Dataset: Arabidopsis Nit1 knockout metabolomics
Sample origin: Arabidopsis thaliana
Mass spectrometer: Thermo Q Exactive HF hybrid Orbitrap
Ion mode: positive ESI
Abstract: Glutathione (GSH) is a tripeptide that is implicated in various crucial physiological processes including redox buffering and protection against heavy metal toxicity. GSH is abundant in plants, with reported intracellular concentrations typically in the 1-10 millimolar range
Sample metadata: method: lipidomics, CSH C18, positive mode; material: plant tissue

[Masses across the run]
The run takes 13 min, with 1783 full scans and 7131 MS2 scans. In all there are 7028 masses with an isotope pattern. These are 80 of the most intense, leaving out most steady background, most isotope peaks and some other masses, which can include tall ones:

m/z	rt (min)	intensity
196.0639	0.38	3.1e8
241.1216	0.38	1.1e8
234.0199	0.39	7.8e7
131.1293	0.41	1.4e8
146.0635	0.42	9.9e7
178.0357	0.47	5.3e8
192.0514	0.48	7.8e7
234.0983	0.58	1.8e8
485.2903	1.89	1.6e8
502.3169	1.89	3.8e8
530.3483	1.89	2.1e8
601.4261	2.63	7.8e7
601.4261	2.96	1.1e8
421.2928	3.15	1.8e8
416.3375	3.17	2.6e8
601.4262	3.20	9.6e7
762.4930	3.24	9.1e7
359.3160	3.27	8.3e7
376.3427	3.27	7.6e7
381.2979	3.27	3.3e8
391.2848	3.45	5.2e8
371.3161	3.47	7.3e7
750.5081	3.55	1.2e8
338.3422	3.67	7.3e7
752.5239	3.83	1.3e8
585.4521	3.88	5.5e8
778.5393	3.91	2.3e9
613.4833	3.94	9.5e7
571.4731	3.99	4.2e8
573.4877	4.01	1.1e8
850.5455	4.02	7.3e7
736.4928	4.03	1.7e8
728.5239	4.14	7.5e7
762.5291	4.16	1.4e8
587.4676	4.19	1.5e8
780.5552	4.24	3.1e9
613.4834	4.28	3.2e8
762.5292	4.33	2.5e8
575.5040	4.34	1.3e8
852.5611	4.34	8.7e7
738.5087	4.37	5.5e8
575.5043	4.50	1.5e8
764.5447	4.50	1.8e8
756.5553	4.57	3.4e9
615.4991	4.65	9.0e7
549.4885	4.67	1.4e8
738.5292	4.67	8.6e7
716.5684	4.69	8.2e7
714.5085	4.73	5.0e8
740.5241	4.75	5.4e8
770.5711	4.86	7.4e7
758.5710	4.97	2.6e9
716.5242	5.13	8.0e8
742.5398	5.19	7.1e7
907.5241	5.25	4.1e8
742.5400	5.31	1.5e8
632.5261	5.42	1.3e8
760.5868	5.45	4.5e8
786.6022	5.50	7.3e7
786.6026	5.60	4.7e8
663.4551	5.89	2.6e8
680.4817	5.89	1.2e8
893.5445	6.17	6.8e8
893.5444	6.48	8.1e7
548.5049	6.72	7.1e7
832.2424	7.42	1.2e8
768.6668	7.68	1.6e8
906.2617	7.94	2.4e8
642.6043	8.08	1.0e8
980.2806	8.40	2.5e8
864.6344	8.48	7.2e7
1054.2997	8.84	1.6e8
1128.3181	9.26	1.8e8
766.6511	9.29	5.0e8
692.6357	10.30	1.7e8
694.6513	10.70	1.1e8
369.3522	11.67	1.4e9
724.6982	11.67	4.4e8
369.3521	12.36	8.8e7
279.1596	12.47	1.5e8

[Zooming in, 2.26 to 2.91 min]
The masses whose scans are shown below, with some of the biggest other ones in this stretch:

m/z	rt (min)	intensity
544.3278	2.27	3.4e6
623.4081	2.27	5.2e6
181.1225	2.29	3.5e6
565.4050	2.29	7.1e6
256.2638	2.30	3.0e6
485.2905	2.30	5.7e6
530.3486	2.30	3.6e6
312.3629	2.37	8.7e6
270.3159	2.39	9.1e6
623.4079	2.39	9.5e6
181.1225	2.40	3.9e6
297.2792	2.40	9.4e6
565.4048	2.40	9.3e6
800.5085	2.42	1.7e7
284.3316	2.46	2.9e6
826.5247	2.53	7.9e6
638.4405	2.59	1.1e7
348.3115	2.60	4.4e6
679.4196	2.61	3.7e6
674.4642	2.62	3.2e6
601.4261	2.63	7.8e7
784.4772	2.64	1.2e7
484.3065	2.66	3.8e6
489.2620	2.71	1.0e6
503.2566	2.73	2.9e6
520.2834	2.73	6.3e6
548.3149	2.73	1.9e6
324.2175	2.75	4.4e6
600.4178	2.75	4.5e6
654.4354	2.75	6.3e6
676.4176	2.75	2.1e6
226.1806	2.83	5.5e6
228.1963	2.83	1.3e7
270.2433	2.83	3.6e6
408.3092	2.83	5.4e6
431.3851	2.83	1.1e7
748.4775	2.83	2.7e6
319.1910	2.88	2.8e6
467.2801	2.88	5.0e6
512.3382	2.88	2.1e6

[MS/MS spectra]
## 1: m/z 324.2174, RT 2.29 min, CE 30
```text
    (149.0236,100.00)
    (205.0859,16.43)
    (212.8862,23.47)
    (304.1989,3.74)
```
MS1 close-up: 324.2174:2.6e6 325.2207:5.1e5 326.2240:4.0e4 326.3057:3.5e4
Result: Likely Dipentyl phthalate, CCCCCOC(=O)c1ccccc1C(=O)OCCCCC or a close isomer (C18H26O4, [M+NH4]+). Class: Benzene and substituted derivatives.
Peaks:
- 149.0236 = C8H5O3+

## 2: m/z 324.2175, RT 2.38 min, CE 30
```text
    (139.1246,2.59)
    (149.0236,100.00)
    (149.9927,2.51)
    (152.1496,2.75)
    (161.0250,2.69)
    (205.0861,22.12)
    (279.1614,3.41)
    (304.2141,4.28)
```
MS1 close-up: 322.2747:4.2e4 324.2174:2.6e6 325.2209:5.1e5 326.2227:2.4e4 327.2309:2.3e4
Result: Composition C18H30NO4+; not identified further. Class: Benzene and substituted derivatives. This scan alone may not settle the call.
Peaks:
- 149.0236 = C8H5O3+
Ranked candidates for C18H26O4 [M+NH4]+:
- Dipentyl phthalate, CCCCCOC(=O)c1ccccc1C(=O)OCCCCC (0.14)
- CCC(C)COC(=O)c1ccccc1C(=O)OCC(C)CC (0.03)
- Diisopentyl phthalate, CC(C)CCOC(=O)c1ccccc1C(=O)OCCC(C)C (0.03)
- not listed (0.80)

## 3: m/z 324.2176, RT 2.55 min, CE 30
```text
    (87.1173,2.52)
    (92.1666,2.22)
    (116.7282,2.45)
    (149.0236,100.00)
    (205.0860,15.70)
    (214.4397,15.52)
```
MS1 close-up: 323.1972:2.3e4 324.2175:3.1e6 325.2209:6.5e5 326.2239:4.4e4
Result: Composition C18H30NO4+; not identified further. Class: Benzene and substituted derivatives.
Peaks:
- 149.0236 = C8H5O3+
Ranked candidates for C18H26O4 [M+NH4]+:
- Dipentyl phthalate, CCCCCOC(=O)c1ccccc1C(=O)OCCCCC (0.10)
- not listed (0.90)

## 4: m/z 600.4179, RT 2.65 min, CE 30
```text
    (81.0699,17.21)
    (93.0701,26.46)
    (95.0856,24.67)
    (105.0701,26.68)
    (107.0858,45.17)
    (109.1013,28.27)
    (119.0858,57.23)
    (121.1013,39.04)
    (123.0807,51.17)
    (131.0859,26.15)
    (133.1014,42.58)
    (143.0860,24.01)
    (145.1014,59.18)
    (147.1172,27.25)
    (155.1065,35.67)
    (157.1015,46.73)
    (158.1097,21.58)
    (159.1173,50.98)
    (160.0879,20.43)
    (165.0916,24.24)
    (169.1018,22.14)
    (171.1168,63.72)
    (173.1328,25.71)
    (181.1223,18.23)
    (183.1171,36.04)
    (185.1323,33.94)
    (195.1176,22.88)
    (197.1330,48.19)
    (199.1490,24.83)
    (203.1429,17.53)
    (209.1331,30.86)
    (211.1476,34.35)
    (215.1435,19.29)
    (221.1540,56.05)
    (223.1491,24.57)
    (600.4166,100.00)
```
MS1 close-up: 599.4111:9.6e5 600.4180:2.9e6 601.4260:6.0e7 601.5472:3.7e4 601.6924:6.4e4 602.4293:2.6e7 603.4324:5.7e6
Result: Fragments with one fitting formula: 173.1328 C13H17+, 171.1168 C13H15+, 169.1018 C13H13+, 165.0916 C10H13O2+, 159.1173 C12H15+, 157.1015 C12H13+, 155.1065 C9H15O2+, 147.1172 C11H15+, 145.1014 C11H13+, 143.0860 C11H11+, 133.1014 C10H13+, 131.0859 C10H11+, 123.0807 C8H11O+, 121.1013 C9H13+, 119.0858 C9H11+, 109.1013 C8H13+, 107.0858 C8H11+, 105.0701 C8H9+, 95.0856 C7H11+, 93.0701 C7H9+, 81.0699 C6H9+. Formula: undetermined. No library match.

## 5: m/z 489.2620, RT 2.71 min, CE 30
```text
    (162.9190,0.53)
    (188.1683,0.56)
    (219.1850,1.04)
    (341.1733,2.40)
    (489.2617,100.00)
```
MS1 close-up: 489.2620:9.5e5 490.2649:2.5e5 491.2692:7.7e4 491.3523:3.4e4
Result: Ion C29H38NaO5+, likely [M+Na]+ of C29H38O5; structure open. Another ion of the same compound would help confirm this.
Peaks:
- 489.2617 = C29H38NaO5+ (precursor)
- 341.1733 = C19H26NaO4+ (C10H12O lost)

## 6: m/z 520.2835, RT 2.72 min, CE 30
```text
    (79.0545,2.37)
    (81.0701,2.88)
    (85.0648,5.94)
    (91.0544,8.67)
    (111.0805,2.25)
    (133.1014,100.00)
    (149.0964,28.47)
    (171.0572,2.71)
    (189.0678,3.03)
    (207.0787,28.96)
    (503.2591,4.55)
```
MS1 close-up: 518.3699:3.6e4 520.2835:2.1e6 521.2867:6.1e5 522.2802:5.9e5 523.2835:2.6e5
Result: Fragments with one fitting formula: 149.0964 C10H13O+, 133.1014 C10H13+, 91.0544 C7H7+, 85.0648 C5H9O+. Ranked ion formulas (unconfirmed): C28H43NO6P+ 0.40; C29H43ClNO5+ 0.14. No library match.

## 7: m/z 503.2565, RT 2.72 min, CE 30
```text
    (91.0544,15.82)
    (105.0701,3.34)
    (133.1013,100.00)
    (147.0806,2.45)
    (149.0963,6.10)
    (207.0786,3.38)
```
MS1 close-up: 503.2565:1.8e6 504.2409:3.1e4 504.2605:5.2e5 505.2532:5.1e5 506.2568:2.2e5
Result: Ranked ion formulas (unconfirmed): C28H40O6P+ 0.75; C29H40ClO5+ 0.13. Top candidate: [M+H]+ of C28H39O6P. If C28H40O6P+: peaks explained: 149.0963 C10H13O+, 133.1013 C10H13+, 91.0544 C7H7+. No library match.

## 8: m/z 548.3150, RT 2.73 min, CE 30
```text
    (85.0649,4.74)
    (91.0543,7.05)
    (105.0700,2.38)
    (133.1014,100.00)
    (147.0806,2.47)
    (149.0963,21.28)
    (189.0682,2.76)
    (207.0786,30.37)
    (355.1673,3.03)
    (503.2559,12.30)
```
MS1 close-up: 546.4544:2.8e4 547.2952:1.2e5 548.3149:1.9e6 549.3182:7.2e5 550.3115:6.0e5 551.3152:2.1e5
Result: Neutral losses: C2H7N to 503.2559. Ranked ion formulas (unconfirmed): C30H47NO6P+ 0.59; C31H47ClNO5+ 0.10. Top candidate: [M+H]+ of C30H46NO6P. If C30H47NO6P+: fragment formulas: 503.2559 C28H40O6P+, 207.0786 C8H16O4P+, 149.0963 C10H13O+, 133.1014 C10H13+, 91.0543 C7H7+, 85.0649 C5H9O+. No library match.

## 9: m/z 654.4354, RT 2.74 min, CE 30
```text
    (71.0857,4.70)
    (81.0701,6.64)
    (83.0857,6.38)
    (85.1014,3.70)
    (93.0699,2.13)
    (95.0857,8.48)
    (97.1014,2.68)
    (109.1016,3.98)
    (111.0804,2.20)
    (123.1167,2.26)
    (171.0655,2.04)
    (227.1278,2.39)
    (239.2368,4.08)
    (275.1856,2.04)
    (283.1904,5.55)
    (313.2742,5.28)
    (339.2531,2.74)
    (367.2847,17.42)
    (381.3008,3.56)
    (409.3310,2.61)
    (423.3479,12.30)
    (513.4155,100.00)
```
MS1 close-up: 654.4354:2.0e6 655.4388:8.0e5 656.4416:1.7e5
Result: Ion formula probably C32H65NO10P+.
Peaks:
- 513.4155 = C30H57O6+ (C2H8NO4P lost)
- 423.3479 = C26H47O4+
- 367.2847 = C22H39O4+
- 313.2742 = C19H37O3+
- 283.1904 = C16H27O4+
- 239.2368 = C16H31O+
- 95.0857 = C7H11+
- 83.0857 = C6H11+
- 81.0701 = C6H9+
- 71.0857 = C5H11+

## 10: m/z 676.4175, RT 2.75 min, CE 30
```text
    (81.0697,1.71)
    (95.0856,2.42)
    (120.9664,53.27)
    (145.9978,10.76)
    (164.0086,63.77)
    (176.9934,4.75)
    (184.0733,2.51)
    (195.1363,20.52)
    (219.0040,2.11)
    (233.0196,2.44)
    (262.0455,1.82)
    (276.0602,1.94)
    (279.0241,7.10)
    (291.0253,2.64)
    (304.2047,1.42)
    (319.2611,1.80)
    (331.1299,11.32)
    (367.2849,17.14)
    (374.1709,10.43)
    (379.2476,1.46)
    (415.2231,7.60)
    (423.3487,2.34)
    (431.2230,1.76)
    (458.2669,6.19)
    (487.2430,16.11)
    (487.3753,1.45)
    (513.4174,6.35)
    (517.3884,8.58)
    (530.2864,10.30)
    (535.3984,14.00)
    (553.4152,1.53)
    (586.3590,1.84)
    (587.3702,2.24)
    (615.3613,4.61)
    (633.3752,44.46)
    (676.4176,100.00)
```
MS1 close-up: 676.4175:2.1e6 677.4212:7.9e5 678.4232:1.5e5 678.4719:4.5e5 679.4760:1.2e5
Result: Tentatively the lipid PE 27:0;O2 (C32H64NO10P, [M+Na]+).
Peaks:
- 676.4176 = C32H64NNaO10P+ (precursor)
- 633.3752 = C30H59NaO10P+ (C2H5N lost)
- 535.3984 = C30H56NaO6+ (C2H8NO4P lost)
- 530.2864 = C24H46NNaO8P+ (C8H18O2 lost)
- 487.2430 = C22H41NaO8P+ (C10H23NO2 lost)
- 415.2231 = C19H37NaO6P+
- 374.1709 = C15H30NNaO6P+
- 367.2849 = C22H39O4+
- 291.0253 = C8H13NaO8P+
- 279.0241 = C7H13NaO8P+
- 195.1363 = C10H20NaO2+
- 176.9934 = C3H7NaO5P+
- 164.0086 = C2H8NNaO4P+
- 145.9978 = C2H6NNaO3P+

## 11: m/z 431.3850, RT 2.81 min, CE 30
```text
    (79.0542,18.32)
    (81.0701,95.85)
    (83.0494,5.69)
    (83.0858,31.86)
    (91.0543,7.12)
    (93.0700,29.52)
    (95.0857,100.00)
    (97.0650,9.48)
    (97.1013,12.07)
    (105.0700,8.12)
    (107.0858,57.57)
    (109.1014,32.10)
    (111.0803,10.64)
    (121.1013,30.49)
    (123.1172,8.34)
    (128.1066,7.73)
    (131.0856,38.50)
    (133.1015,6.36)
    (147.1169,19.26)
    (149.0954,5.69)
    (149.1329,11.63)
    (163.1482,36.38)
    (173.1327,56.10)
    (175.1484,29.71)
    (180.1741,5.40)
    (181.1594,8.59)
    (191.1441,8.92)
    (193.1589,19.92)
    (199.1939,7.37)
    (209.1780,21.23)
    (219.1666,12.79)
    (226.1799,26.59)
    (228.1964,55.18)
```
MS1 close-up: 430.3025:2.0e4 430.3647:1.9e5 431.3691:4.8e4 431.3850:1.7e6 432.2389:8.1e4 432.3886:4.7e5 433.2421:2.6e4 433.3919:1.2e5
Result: Ranked ion formulas (unconfirmed): C24H51N2O4+ 0.83. If C24H51N2O4+: assigned product ions: 228.1964 C13H26NO2+, 226.1799 C13H24NO2+, 193.1589 C13H21O+, 191.1441 C13H19O+, 181.1594 C12H21O+, 180.1741 C12H22N+, 175.1484 C13H19+, 173.1327 C13H17+, 163.1482 C12H19+, 149.1329 C11H17+, 149.0954 C10H13O+, 147.1169 C11H15+, 133.1015 C10H13+, 131.0856 C10H11+, 128.1066 C7H14NO+, 123.1172 C9H15+, 121.1013 C9H13+, 111.0803 C7H11O+, 109.1014 C8H13+, 107.0858 C8H11+, 105.0700 C8H9+, 97.1013 C7H13+, 97.0650 C6H9O+, 95.0857 C7H11+, 93.0700 C7H9+, 91.0543 C7H7+, 83.0858 C6H11+, 83.0494 C5H7O+, 81.0701 C6H9+, 79.0542 C6H7+. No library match.

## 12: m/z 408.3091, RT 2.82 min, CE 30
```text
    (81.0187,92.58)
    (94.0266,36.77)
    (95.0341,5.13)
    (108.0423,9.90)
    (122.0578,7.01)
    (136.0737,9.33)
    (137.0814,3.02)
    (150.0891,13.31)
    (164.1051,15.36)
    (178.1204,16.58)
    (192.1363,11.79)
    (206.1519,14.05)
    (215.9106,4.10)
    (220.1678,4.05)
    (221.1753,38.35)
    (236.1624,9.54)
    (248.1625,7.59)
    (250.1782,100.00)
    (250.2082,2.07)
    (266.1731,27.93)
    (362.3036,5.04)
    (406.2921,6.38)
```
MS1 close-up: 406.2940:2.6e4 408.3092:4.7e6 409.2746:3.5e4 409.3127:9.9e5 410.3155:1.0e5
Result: Ranked ion formulas (unconfirmed): C22H43NNaO4+ 0.47. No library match.

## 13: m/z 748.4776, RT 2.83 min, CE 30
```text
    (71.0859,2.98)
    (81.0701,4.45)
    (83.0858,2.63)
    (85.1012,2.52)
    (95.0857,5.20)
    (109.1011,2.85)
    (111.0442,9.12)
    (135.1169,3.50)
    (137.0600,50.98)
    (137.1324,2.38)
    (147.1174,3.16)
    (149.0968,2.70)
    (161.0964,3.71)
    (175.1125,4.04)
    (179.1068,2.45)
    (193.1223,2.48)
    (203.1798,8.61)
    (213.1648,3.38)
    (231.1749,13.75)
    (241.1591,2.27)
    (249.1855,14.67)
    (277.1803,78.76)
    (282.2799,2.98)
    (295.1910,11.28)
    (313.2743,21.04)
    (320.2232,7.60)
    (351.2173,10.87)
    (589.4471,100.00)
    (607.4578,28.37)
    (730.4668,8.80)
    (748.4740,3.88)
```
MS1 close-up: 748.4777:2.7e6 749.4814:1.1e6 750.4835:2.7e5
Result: Ion formula probably C38H71NO11P+.
Peaks:
- 748.4740 = C38H71NO11P+ (precursor)
- 730.4668 = C38H69NO10P+ (H2O lost)
- 607.4578 = C36H63O7+ (C2H8NO4P lost)
- 589.4471 = C36H61O6+
- 351.2173 = C20H31O5+
- 320.2232 = C19H30NO3+
- 313.2743 = C19H37O3+
- 295.1910 = C17H27O4+
- 277.1803 = C17H25O3+
- 249.1855 = C16H25O2+
- 231.1749 = C16H23O+
- 203.1798 = C15H23+
- 175.1125 = C12H15O+
- 137.0600 = C8H9O2+
- 111.0442 = C6H7O2+
- 95.0857 = C7H11+
- 81.0701 = C6H9+

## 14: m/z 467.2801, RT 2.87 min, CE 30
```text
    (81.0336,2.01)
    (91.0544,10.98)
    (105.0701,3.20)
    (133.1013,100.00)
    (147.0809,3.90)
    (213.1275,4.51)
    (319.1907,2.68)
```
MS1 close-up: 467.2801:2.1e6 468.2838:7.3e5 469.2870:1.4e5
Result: Ion formula probably C29H39O5+.
Peaks:
- 213.1275 = C15H17O+
- 133.1013 = C10H13+
- 91.0544 = C7H7+

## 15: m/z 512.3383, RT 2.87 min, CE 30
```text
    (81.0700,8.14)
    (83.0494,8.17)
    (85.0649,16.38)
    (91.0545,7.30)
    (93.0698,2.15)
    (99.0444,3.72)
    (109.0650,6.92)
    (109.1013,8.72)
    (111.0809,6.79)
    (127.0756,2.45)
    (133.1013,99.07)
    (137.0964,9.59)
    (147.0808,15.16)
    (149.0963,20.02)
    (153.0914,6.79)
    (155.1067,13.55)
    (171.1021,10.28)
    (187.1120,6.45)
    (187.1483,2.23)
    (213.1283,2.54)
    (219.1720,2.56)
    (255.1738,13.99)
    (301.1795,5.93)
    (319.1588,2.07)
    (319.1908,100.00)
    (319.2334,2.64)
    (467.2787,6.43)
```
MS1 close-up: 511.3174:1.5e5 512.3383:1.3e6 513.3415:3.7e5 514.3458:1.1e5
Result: Formula only (level 4): ion C31H46NO5+; adduct uncertain.
Peaks:
- 467.2787 = C29H39O5+ (C2H7N lost)
- 319.1908 = C19H27O4+ (C12H19NO lost)
- 301.1795 = C19H25O3+
- 255.1738 = C18H23O+
- 187.1120 = C13H15O+
- 171.1021 = C9H15O3+
- 155.1067 = C9H15O2+
- 153.0914 = C9H13O2+
- 149.0963 = C10H13O+
- 147.0808 = C10H11O+
- 137.0964 = C9H13O+
- 133.1013 = C10H13+
- 111.0809 = C7H11O+
- 109.1013 = C8H13+
- 109.0650 = C7H9O+
- 91.0545 = C7H7+
- 85.0649 = C5H9O+
- 83.0494 = C5H7O+
- 81.0700 = C6H9+

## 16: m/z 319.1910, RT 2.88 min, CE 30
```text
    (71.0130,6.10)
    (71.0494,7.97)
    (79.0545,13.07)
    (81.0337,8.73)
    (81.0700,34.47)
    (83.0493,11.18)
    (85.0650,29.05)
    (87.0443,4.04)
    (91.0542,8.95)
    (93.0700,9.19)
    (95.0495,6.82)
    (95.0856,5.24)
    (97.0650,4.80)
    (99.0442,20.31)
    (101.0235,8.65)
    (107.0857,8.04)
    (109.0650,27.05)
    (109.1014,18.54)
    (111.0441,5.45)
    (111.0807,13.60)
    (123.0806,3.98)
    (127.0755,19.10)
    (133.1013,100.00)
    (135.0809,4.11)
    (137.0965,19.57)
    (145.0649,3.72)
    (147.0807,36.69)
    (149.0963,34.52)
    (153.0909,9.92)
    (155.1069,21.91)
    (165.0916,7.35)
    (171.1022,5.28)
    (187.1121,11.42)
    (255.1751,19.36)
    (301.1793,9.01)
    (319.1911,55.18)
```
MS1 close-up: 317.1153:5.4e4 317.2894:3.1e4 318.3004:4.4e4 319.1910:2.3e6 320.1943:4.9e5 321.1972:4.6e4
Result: Appears at about the same time as scan 15, which has this ion among its fragments, so it may be a piece broken off in the ion source. From this scan alone: Composition C19H27O4+; not identified further.
Peaks:
- 319.1911 = C19H27O4+ (precursor)
- 255.1751 = C18H23O+ (CH2O2 + H2O lost)
- 187.1121 = C13H15O+ (C6H12O3 lost)
- 171.1022 = C9H15O3+ (C10H12O lost)
- 165.0916 = C10H13O2+ (C9H14O2 lost)
- 155.1069 = C9H15O2+ (C10H12O2 lost)
- 153.0909 = C9H13O2+ (C10H14O2 lost)
- 149.0963 = C10H13O+ (C9H14O3 lost)
- 147.0807 = C10H11O+ (C9H16O3 lost)
- 137.0965 = C9H13O+ (C10H14O3 lost)
- 135.0809 = C9H11O+ (C10H16O3 lost)
- 133.1013 = C10H13+ (C9H14O4 lost)
- 127.0755 = C7H11O2+ (C12H16O2 lost)
- 111.0807 = C7H11O+
- 111.0441 = C6H7O2+
- 109.1014 = C8H13+
- 109.0650 = C7H9O+
- 107.0857 = C8H11+
- 101.0235 = C4H5O3+
- 99.0442 = C5H7O2+
- 97.0650 = C6H9O+
- 95.0856 = C7H11+
- 95.0495 = C6H7O+
- 93.0700 = C7H9+
- 91.0542 = C7H7+
- 87.0443 = C4H7O2+
- 85.0650 = C5H9O+
- 83.0493 = C5H7O+
- 81.0700 = C6H9+
- 81.0337 = C5H5O+
- 79.0545 = C6H7+
- 71.0494 = C4H7O+
- 71.0130 = C3H3O2+

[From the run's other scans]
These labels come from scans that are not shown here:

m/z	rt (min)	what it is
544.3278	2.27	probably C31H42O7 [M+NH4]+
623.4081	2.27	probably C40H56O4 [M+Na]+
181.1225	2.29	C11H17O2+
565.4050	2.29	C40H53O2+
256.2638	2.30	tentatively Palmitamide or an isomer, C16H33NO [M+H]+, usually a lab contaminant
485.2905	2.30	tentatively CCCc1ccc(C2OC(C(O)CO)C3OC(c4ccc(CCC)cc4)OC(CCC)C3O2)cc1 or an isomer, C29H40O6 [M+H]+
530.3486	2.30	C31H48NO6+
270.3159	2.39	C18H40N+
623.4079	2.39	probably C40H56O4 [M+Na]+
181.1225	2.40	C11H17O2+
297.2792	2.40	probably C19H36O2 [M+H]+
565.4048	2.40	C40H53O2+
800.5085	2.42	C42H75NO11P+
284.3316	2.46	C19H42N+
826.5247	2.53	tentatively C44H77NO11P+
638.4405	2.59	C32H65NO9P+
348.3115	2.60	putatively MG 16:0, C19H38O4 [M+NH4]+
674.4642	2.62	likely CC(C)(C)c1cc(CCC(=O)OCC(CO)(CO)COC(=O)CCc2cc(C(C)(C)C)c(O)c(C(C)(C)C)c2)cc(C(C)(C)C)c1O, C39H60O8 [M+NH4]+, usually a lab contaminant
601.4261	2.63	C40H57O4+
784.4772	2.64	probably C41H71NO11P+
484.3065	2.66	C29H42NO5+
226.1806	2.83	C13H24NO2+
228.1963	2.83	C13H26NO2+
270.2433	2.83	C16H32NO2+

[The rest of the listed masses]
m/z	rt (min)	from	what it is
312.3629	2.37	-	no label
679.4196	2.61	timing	probably [M+Na]+ of the molecule that gives 674.4642 (C39H60O8), usually a lab contaminant
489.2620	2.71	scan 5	probably C29H38O5 [M+Na]+
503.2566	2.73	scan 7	no label
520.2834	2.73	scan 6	no label
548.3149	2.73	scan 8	no label
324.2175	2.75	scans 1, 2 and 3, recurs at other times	likely Dipentyl phthalate or an isomer, C18H26O4 [M+NH4]+, usually a lab contaminant (perhaps background, or a peak's tail)
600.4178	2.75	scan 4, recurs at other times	no label (perhaps background, or a peak's tail)
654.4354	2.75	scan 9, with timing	probably [M+H]+ of the molecule that gives 676.4176 (tentatively PE 27:0;O2)
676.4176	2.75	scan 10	tentatively PE 27:0;O2, C32H64NO10P [M+Na]+
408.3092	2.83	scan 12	no label
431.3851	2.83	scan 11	no label
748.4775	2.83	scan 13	tentatively C38H71NO11P+
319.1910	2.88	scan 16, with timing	C19H27O4+, probably an in-source fragment of the molecule that gives 512.3382 (C31H46NO5+)
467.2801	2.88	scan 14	tentatively C29H39O5+
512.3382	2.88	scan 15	C31H46NO5+

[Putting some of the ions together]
- At 2.62 min, 2 masses probably come from one molecule, likely CC(C)(C)c1cc(CCC(=O)OCC(CO)(CO)COC(=O)CCc2cc(C(C)(C)C)c(O)c(C(C)(C)C)c2)cc(C(C)(C)C)c1O (C39H60O8), usually a lab contaminant: 674.4642 [M+NH4]+ and 679.4196 [M+Na]+.
- At 2.75 min, 2 masses probably come from one molecule, tentatively PE 27:0;O2 (C32H64NO10P): 676.4176 [M+Na]+ and 654.4354 [M+H]+.